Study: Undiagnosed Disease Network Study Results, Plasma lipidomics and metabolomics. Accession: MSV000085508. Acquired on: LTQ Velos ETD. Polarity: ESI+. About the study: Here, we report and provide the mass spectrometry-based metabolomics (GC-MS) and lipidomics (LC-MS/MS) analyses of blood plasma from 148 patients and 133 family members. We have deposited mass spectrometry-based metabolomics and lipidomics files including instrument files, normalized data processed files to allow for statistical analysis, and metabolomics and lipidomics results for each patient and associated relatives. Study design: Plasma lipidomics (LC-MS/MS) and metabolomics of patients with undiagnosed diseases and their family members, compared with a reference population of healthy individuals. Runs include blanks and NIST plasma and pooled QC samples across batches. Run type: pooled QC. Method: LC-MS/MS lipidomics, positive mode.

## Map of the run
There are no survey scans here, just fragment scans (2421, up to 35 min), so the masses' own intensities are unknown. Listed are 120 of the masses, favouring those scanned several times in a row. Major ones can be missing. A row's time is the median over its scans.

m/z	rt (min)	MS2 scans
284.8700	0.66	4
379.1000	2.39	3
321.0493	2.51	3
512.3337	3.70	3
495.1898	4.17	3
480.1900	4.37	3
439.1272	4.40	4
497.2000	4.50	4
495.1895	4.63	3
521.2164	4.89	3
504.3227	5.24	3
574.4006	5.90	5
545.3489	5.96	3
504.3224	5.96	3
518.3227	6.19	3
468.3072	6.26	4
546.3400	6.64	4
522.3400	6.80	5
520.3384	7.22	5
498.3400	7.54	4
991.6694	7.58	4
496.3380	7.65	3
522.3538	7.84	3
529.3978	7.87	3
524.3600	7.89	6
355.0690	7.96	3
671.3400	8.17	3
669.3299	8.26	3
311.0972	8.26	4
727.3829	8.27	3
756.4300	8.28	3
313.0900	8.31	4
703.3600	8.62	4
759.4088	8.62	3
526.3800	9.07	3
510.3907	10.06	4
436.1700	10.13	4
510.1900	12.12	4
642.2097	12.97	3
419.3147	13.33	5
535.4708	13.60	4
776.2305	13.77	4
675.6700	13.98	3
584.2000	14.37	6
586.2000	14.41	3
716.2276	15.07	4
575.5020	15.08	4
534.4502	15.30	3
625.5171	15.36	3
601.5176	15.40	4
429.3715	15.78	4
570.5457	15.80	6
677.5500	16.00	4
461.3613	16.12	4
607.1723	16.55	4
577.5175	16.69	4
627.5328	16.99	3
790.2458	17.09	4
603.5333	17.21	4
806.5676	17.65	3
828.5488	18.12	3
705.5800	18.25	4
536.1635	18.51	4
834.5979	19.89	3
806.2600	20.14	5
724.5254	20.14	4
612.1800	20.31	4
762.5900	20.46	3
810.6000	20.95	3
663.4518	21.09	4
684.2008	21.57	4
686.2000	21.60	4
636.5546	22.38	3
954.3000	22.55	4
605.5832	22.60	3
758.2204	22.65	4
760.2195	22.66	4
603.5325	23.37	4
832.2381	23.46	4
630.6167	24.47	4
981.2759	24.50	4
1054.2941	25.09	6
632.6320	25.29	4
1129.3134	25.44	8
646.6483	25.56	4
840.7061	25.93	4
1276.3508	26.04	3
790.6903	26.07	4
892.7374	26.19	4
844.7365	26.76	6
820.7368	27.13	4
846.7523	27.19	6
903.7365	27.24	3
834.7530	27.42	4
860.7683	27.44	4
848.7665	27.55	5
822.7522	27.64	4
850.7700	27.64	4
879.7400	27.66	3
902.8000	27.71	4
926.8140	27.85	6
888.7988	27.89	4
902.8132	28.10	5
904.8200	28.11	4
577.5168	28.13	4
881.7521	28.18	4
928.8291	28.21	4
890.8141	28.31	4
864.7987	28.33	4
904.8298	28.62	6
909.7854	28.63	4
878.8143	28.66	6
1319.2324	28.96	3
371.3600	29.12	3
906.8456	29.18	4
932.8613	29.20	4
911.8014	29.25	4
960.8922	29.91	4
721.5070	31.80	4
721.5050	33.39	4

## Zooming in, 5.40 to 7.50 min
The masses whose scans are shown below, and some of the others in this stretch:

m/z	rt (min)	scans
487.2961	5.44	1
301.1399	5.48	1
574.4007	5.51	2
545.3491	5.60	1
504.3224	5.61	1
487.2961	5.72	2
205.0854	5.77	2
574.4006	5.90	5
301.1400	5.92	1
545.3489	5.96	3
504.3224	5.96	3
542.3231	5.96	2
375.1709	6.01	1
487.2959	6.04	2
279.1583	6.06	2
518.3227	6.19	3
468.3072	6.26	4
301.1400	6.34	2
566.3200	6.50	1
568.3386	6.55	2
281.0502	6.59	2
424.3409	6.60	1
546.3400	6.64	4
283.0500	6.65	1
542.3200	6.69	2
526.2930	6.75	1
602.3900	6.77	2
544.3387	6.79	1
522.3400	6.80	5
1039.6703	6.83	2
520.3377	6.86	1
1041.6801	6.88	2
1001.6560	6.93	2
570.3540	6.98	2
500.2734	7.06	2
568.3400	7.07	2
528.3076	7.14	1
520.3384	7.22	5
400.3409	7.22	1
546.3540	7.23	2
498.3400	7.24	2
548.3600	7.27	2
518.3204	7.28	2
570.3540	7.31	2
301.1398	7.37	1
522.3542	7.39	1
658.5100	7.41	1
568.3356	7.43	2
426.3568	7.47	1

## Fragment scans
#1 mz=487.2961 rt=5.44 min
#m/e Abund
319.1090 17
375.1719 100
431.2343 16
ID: [M+H]+ of C29H43O4P; best candidate, uncertain: CC(C)(C)c1cc2c(c(C(C)(C)C)c1)OP(=O)(O)Oc1c(cc(C(C)(C)C)cc1C(C)(C)C)C2. Class: Organic phosphoric acids and derivatives.
Candidates for C29H43O4P [M+H]+, with the chance of each:
  CC(C)(C)c1cc2c(c(C(C)(C)C)c1)OP(=O)(O)Oc1c(cc(C(C)(C)C)cc1C(C)(C)C)C2 0.53
  CC(C)(C)c1ccc2c(C(C)(C)C)c1Cc1c(C(C)(C)C)ccc(c1C(C)(C)C)OP(=O)(O)O2 0.04
  COP1(=O)Oc2c(cc(C(C)(C)C)cc2C(C)(C)C)-c2cc(C(C)(C)C)cc(C(C)(C)C)c2O1 0.04
  CC(C)(C)c1cc2c(c(C(C)(C)C)c1)Cc1c(cc(C(C)(C)C)cc1C(C)(C)C)OP(=O)(O)O2 0.04
  none of these 0.35
Fragment ions:
  431.2343 = C25H36O4P+ (C4H8 lost)
  375.1719 = C21H28O4P+ (C8H16 lost)
  319.1090 = C17H20O4P+ (C12H24 lost)

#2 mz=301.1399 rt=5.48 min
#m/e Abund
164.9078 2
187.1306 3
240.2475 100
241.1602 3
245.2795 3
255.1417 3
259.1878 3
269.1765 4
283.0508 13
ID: Composition C16H22NaO4+; not identified further. Another ion of the same compound would help confirm this. Some main peaks are unassigned, so the spectrum may be mixed.

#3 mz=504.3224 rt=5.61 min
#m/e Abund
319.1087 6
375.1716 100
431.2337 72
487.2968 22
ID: Ion formula probably C29H47NO4P+.
Candidates for C29H43O4P [M+NH4]+, with the chance of each:
  CC(C)(C)c1cc2c(c(C(C)(C)C)c1)OP(=O)(O)Oc1c(cc(C(C)(C)C)cc1C(C)(C)C)C2 0.47
  none of these 0.53
Fragment ions:
  487.2968 = C29H44O4P+ (NH3 lost)
  431.2337 = C25H36O4P+ (C4H11N lost)
  375.1716 = C21H28O4P+ (C8H19N lost)
  319.1087 = C17H20O4P+ (C12H27N lost)

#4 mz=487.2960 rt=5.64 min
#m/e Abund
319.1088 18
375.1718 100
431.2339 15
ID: [M+H]+ of C29H43O4P; best candidate, uncertain: CC(C)(C)c1cc2c(c(C(C)(C)C)c1)OP(=O)(O)Oc1c(cc(C(C)(C)C)cc1C(C)(C)C)C2. Class: Organic phosphoric acids and derivatives.
Candidates for C29H43O4P [M+H]+, with the chance of each:
  CC(C)(C)c1cc2c(c(C(C)(C)C)c1)OP(=O)(O)Oc1c(cc(C(C)(C)C)cc1C(C)(C)C)C2 0.54
  CC(C)(C)c1ccc2c(C(C)(C)C)c1Cc1c(C(C)(C)C)ccc(c1C(C)(C)C)OP(=O)(O)O2 0.04
  COP1(=O)Oc2c(cc(C(C)(C)C)cc2C(C)(C)C)-c2cc(C(C)(C)C)cc(C(C)(C)C)c2O1 0.04
  CC(C)(C)c1cc2c(c(C(C)(C)C)c1)Cc1c(cc(C(C)(C)C)cc1C(C)(C)C)OP(=O)(O)O2 0.04
  none of these 0.34
Fragment ions:
  431.2339 = C25H36O4P+ (C4H8 lost)
  375.1718 = C21H28O4P+ (C8H16 lost)
  319.1088 = C17H20O4P+ (C12H24 lost)

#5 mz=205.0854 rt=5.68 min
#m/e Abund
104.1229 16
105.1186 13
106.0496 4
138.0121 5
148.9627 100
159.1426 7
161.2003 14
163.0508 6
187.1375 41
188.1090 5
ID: Ion formula probably C12H13O3+. This scan alone may not settle the call. Some main peaks are unassigned, so the spectrum may be mixed.

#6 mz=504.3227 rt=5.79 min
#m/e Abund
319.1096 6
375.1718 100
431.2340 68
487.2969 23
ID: Ion formula probably C29H47NO4P+.
Candidates for C29H43O4P [M+NH4]+, with the chance of each:
  CC(C)(C)c1cc2c(c(C(C)(C)C)c1)OP(=O)(O)Oc1c(cc(C(C)(C)C)cc1C(C)(C)C)C2 0.47
  none of these 0.53
Fragment ions:
  487.2969 = C29H44O4P+ (NH3 lost)
  431.2340 = C25H36O4P+ (C4H11N lost)
  375.1718 = C21H28O4P+ (C8H19N lost)
  319.1096 = C17H20O4P+ (C12H27N lost)

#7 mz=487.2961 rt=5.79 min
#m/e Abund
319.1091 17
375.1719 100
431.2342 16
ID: [M+H]+ of C29H43O4P; best candidate, uncertain: CC(C)(C)c1cc2c(c(C(C)(C)C)c1)OP(=O)(O)Oc1c(cc(C(C)(C)C)cc1C(C)(C)C)C2. Class: Organic phosphoric acids and derivatives.
Candidates for C29H43O4P [M+H]+, with the chance of each:
  CC(C)(C)c1cc2c(c(C(C)(C)C)c1)OP(=O)(O)Oc1c(cc(C(C)(C)C)cc1C(C)(C)C)C2 0.53
  CC(C)(C)c1ccc2c(C(C)(C)C)c1Cc1c(C(C)(C)C)ccc(c1C(C)(C)C)OP(=O)(O)O2 0.04
  COP1(=O)Oc2c(cc(C(C)(C)C)cc2C(C)(C)C)-c2cc(C(C)(C)C)cc(C(C)(C)C)c2O1 0.04
  CC(C)(C)c1cc2c(c(C(C)(C)C)c1)Cc1c(cc(C(C)(C)C)cc1C(C)(C)C)OP(=O)(O)O2 0.04
  none of these 0.35
Fragment ions:
  431.2342 = C25H36O4P+ (C4H8 lost)
  375.1719 = C21H28O4P+ (C8H16 lost)
  319.1091 = C17H20O4P+ (C12H24 lost)

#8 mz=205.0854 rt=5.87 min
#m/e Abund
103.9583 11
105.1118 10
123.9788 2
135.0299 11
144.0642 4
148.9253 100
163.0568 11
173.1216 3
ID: Ion formula probably C12H13O3+. This scan alone may not settle the call. Some main peaks are unassigned, so the spectrum may be mixed.

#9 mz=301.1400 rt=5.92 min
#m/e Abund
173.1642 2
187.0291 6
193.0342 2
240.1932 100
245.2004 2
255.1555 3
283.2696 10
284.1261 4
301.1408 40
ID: Composition C16H22NaO4+; not identified further. Another ion of the same compound would help confirm this.

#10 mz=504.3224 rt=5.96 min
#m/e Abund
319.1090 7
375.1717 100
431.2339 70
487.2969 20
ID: Ion formula probably C29H47NO4P+.
Candidates for C29H43O4P [M+NH4]+, with the chance of each:
  CC(C)(C)c1cc2c(c(C(C)(C)C)c1)OP(=O)(O)Oc1c(cc(C(C)(C)C)cc1C(C)(C)C)C2 0.47
  none of these 0.53
Fragment ions:
  487.2969 = C29H44O4P+ (NH3 lost)
  431.2339 = C25H36O4P+ (C4H11N lost)
  375.1717 = C21H28O4P+ (C8H19N lost)
  319.1090 = C17H20O4P+ (C12H27N lost)

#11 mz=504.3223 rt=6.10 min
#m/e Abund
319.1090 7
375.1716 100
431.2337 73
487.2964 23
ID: Ion formula probably C29H47NO4P+.
Candidates for C29H43O4P [M+NH4]+, with the chance of each:
  CC(C)(C)c1cc2c(c(C(C)(C)C)c1)OP(=O)(O)Oc1c(cc(C(C)(C)C)cc1C(C)(C)C)C2 0.47
  none of these 0.53
Fragment ions:
  487.2964 = C29H44O4P+ (NH3 lost)
  431.2337 = C25H36O4P+ (C4H11N lost)
  375.1716 = C21H28O4P+ (C8H19N lost)
  319.1090 = C17H20O4P+ (C12H27N lost)

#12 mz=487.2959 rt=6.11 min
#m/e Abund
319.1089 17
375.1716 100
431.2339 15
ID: [M+H]+ of C29H43O4P; best candidate, uncertain: CC(C)(C)c1cc2c(c(C(C)(C)C)c1)OP(=O)(O)Oc1c(cc(C(C)(C)C)cc1C(C)(C)C)C2. Class: Organic phosphoric acids and derivatives.
Candidates for C29H43O4P [M+H]+, with the chance of each:
  CC(C)(C)c1cc2c(c(C(C)(C)C)c1)OP(=O)(O)Oc1c(cc(C(C)(C)C)cc1C(C)(C)C)C2 0.53
  CC(C)(C)c1ccc2c(C(C)(C)C)c1Cc1c(C(C)(C)C)ccc(c1C(C)(C)C)OP(=O)(O)O2 0.04
  COP1(=O)Oc2c(cc(C(C)(C)C)cc2C(C)(C)C)-c2cc(C(C)(C)C)cc(C(C)(C)C)c2O1 0.04
  CC(C)(C)c1cc2c(c(C(C)(C)C)c1)Cc1c(cc(C(C)(C)C)cc1C(C)(C)C)OP(=O)(O)O2 0.04
  none of these 0.35
Fragment ions:
  431.2339 = C25H36O4P+ (C4H8 lost)
  375.1716 = C21H28O4P+ (C8H16 lost)
  319.1089 = C17H20O4P+ (C12H24 lost)

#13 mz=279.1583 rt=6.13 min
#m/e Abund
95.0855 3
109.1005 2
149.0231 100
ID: Tentatively Dibutyl phthalate, CCCCOC(=O)c1ccccc1C(=O)OCCCC or a related isomer (C16H22O4, [M+H]+). Class: Benzene and substituted derivatives.
Fragment ions:
  149.0231 = C8H5O3+ (C8H18O lost)

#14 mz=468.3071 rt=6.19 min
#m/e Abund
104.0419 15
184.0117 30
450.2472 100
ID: Ion formula probably C22H47NO7P+. This scan alone may not settle the call. Some main peaks are unassigned, so the spectrum may be mixed.

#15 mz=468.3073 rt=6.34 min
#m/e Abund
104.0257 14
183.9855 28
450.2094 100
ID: Ion formula probably C22H47NO7P+. This scan alone may not settle the call. Some main peaks are unassigned, so the spectrum may be mixed.

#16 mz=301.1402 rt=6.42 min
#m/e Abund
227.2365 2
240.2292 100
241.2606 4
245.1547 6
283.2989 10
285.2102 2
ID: Composition C16H22NaO4+; not identified further. Another ion of the same compound would help confirm this.

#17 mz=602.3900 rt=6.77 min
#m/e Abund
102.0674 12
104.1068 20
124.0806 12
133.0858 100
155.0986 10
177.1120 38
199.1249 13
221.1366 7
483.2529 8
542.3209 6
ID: By mass alone: 133.0858 C6H13O3+, 104.1068 C5H14NO+.

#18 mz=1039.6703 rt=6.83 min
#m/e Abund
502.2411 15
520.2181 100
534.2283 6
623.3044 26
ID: Ion formula probably C52H101N2O14P2+. This scan alone may not settle the call. Some main peaks are unassigned, so the spectrum may be mixed.

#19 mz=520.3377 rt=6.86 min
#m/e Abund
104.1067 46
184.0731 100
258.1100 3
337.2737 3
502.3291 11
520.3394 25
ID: Lipid: LPC 18:2 (C26H50NO7P, [M+H]+).
Fragment ions:
  520.3394 = C26H51NO7P+ precursor
  502.3291 = C26H49NO6P+ (H2O lost)
  184.0731 = C5H15NO4P+
  104.1067 = C5H14NO+

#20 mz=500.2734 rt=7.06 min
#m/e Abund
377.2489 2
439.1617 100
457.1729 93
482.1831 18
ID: Composition C23H44NNaO7P+; not identified further. This scan alone may not settle the call. Some main peaks are unassigned, so the spectrum may be mixed.

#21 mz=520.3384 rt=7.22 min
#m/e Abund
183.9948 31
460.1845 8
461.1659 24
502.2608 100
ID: Composition C26H51NO7P+; not identified further. This scan alone may not settle the call. Some main peaks are unassigned, so the spectrum may be mixed.

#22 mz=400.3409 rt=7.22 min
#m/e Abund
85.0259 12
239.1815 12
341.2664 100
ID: Ion formula probably C23H46NO4+.

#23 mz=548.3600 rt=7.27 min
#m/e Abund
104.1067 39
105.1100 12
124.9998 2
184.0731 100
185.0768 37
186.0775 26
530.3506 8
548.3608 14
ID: Tentatively the lipid LPC 20:3 (C28H52NO7P, [M+H]+). What was isolated is the M+2 isotope of that ion.

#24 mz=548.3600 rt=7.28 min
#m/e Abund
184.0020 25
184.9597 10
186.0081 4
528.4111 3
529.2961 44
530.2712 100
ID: Ion formula probably C28H53NO7P+. What was isolated is the M+2 isotope of that ion.

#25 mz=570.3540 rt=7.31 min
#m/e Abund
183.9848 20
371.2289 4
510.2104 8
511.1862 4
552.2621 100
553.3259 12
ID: Composition C30H53NO7P+; not identified further. This scan alone may not settle the call. Some main peaks are unassigned, so the spectrum may be mixed.

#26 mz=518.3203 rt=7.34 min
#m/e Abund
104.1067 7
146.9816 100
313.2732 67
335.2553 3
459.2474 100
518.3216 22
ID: Tentatively the lipid LPC 16:0 (C24H50NO7P, [M+Na]+).
Fragment ions:
  518.3216 = C24H50NNaO7P+ precursor
  459.2474 = C21H41NaO7P+ (C3H9N lost)
  313.2732 = C19H37O3+
  146.9816 = C2H5NaO4P+
  104.1067 = C5H14NO+

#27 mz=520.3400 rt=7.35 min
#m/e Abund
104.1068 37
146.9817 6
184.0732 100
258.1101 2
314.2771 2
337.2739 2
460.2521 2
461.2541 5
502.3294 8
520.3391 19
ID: Ion C26H51NO7P+, likely [M+H]+ of C26H50NO7P; structure open. Class: Glycerophospholipids.
Fragment ions:
  520.3391 = C26H51NO7P+ precursor
  502.3294 = C26H49NO6P+ (H2O lost)
  184.0732 = C5H15NO4P+
  104.1068 = C5H14NO+

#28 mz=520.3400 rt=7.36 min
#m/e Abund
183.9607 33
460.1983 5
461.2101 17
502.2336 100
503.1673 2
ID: Composition C26H51NO7P+; not identified further. This scan alone may not settle the call. Some main peaks are unassigned, so the spectrum may be mixed.

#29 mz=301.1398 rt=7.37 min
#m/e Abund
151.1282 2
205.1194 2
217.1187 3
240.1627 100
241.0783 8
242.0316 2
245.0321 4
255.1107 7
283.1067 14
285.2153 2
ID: Composition C16H22NaO4+; not identified further. Another ion of the same compound would help confirm this.

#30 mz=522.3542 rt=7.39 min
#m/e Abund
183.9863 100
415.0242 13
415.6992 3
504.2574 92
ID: Ion formula probably C26H53NO7P+. This scan alone may not settle the call. Some main peaks are unassigned, so the spectrum may be mixed.

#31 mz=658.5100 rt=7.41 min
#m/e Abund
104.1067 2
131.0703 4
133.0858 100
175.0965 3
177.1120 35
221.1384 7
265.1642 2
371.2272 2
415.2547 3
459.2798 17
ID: Ion C33H72NO11+, likely [M+NH4]+ of C33H68O11; structure open.
Candidates for C33H68O11 [M+NH4]+, with the chance of each:
  CCCCCCCCCCCC(C)OCCOCCOCCOCCOCCOCCOCCOCCOCCOCCO 0.13
  C13-Alcohol-10-ethoxylate, CCCCCCCCCCCCCOCCOCCOCCOCCOCCOCCOCCOCCOCCOCCO 0.11
  none of these 0.76
Fragment ions:
  459.2798 = C20H43O11+ (C13H29N lost)
  221.1384 = C10H21O5+
  177.1120 = C8H17O4+
  133.0858 = C6H13O3+

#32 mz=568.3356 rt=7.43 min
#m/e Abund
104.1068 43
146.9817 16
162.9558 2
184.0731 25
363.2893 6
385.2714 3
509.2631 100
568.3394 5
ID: Ion C28H52NNaO7P+, likely [M+Na]+ of C28H52NO7P; structure open. Class: Glycerophospholipids.
Fragment ions:
  568.3394 = C28H52NNaO7P+ precursor
  509.2631 = C25H43NaO7P+ (C3H9N lost)
  363.2893 = C23H39O3+
  146.9817 = C2H5NaO4P+
  104.1068 = C5H14NO+

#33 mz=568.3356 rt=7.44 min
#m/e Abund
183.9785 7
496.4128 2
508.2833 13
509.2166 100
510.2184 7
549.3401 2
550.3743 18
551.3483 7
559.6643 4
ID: Ion formula probably C28H52NNaO7P+. This scan alone may not settle the call. Some main peaks are unassigned, so the spectrum may be mixed.

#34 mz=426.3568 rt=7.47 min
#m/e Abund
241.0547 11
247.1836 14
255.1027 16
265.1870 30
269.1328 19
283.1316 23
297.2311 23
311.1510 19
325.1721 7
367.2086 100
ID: Ion formula probably C25H48NO4+. This scan alone may not settle the call. Some main peaks are unassigned, so the spectrum may be mixed.

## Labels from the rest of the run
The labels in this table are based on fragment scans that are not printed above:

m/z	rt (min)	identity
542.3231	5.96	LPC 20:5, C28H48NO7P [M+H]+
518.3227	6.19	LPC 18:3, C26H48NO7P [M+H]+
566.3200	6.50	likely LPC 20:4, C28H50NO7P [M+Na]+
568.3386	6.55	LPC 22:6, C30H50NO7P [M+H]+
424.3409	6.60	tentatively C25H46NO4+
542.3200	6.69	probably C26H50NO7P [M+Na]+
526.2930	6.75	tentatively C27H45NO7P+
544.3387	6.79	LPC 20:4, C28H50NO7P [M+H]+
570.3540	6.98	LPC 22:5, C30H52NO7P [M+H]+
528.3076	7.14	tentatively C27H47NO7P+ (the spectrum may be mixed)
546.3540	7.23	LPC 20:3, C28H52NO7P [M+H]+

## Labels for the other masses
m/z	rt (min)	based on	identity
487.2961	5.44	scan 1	tentatively CC(C)(C)c1cc2c(c(C(C)(C)C)c1)OP(=O)(O)Oc1c(cc(C(C)(C)C)cc1C(C)(C)C)C2, C29H43O4P [M+H]+, usually a lab contaminant
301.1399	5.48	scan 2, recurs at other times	probably C16H22NaO4+ (the spectrum may be mixed) (perhaps background, or a peak's tail)
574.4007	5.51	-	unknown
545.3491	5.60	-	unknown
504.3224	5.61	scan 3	tentatively C29H47NO4P+
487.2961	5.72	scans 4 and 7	tentatively CC(C)(C)c1cc2c(c(C(C)(C)C)c1)OP(=O)(O)Oc1c(cc(C(C)(C)C)cc1C(C)(C)C)C2, C29H43O4P [M+H]+, usually a lab contaminant
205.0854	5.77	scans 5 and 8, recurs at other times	tentatively C12H13O3+ (the spectrum may be mixed) (perhaps background, or a peak's tail)
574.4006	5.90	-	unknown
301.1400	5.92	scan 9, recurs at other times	probably C16H22NaO4+ (perhaps background, or a peak's tail)
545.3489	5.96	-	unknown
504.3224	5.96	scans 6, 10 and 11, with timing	probably [M+NH4]+ of the molecule that gives 487.2959 (C29H43O4P), usually a lab contaminant
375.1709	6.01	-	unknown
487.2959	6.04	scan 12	tentatively CC(C)(C)c1cc2c(c(C(C)(C)C)c1)OP(=O)(O)Oc1c(cc(C(C)(C)C)cc1C(C)(C)C)C2, C29H43O4P [M+H]+, usually a lab contaminant
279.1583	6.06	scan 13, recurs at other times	tentatively Dibutyl phthalate or an isomer, C16H22O4 [M+H]+, usually a lab contaminant (perhaps background, or a peak's tail)
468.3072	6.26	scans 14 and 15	tentatively C22H47NO7P+ (the spectrum may be mixed)
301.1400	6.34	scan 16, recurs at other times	probably C16H22NaO4+ (perhaps background, or a peak's tail)
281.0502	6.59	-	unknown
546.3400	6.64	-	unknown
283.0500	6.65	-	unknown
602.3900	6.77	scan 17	unknown
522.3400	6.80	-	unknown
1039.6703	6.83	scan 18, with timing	probably [2M+H]+ of the molecule that gives 520.3377 (LPC 18:2)
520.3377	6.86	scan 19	LPC 18:2, C26H50NO7P [M+H]+
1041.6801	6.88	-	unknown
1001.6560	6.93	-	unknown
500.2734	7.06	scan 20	probably C23H44NNaO7P+ (the spectrum may be mixed)
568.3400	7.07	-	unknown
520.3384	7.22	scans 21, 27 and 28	probably C26H50NO7P [M+H]+
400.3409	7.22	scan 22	tentatively C23H46NO4+
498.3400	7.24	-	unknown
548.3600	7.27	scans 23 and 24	perhaps an isotope peak of C28H53NO7P+
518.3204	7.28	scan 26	tentatively LPC 16:0, C24H50NO7P [M+Na]+
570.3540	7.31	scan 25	probably C30H53NO7P+ (the spectrum may be mixed)
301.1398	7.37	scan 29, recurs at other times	probably C16H22NaO4+ (perhaps background, or a peak's tail)
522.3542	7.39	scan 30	tentatively C26H53NO7P+ (the spectrum may be mixed)
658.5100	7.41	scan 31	probably C33H68O11 [M+NH4]+
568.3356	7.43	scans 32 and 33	probably C28H52NO7P [M+Na]+
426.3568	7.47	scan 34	tentatively C25H48NO4+ (the spectrum may be mixed)

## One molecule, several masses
- At 6.04 min, 2 masses probably come from one molecule, tentatively CC(C)(C)c1cc2c(c(C(C)(C)C)c1)OP(=O)(O)Oc1c(cc(C(C)(C)C)cc1C(C)(C)C)C2 (C29H43O4P), usually a lab contaminant: 487.2959 [M+H]+ and 504.3224 [M+NH4]+.
- At 6.86 min, 2 masses probably come from one molecule, LPC 18:2 (C26H50NO7P): 520.3377 [M+H]+ and 1039.6703 [2M+H]+.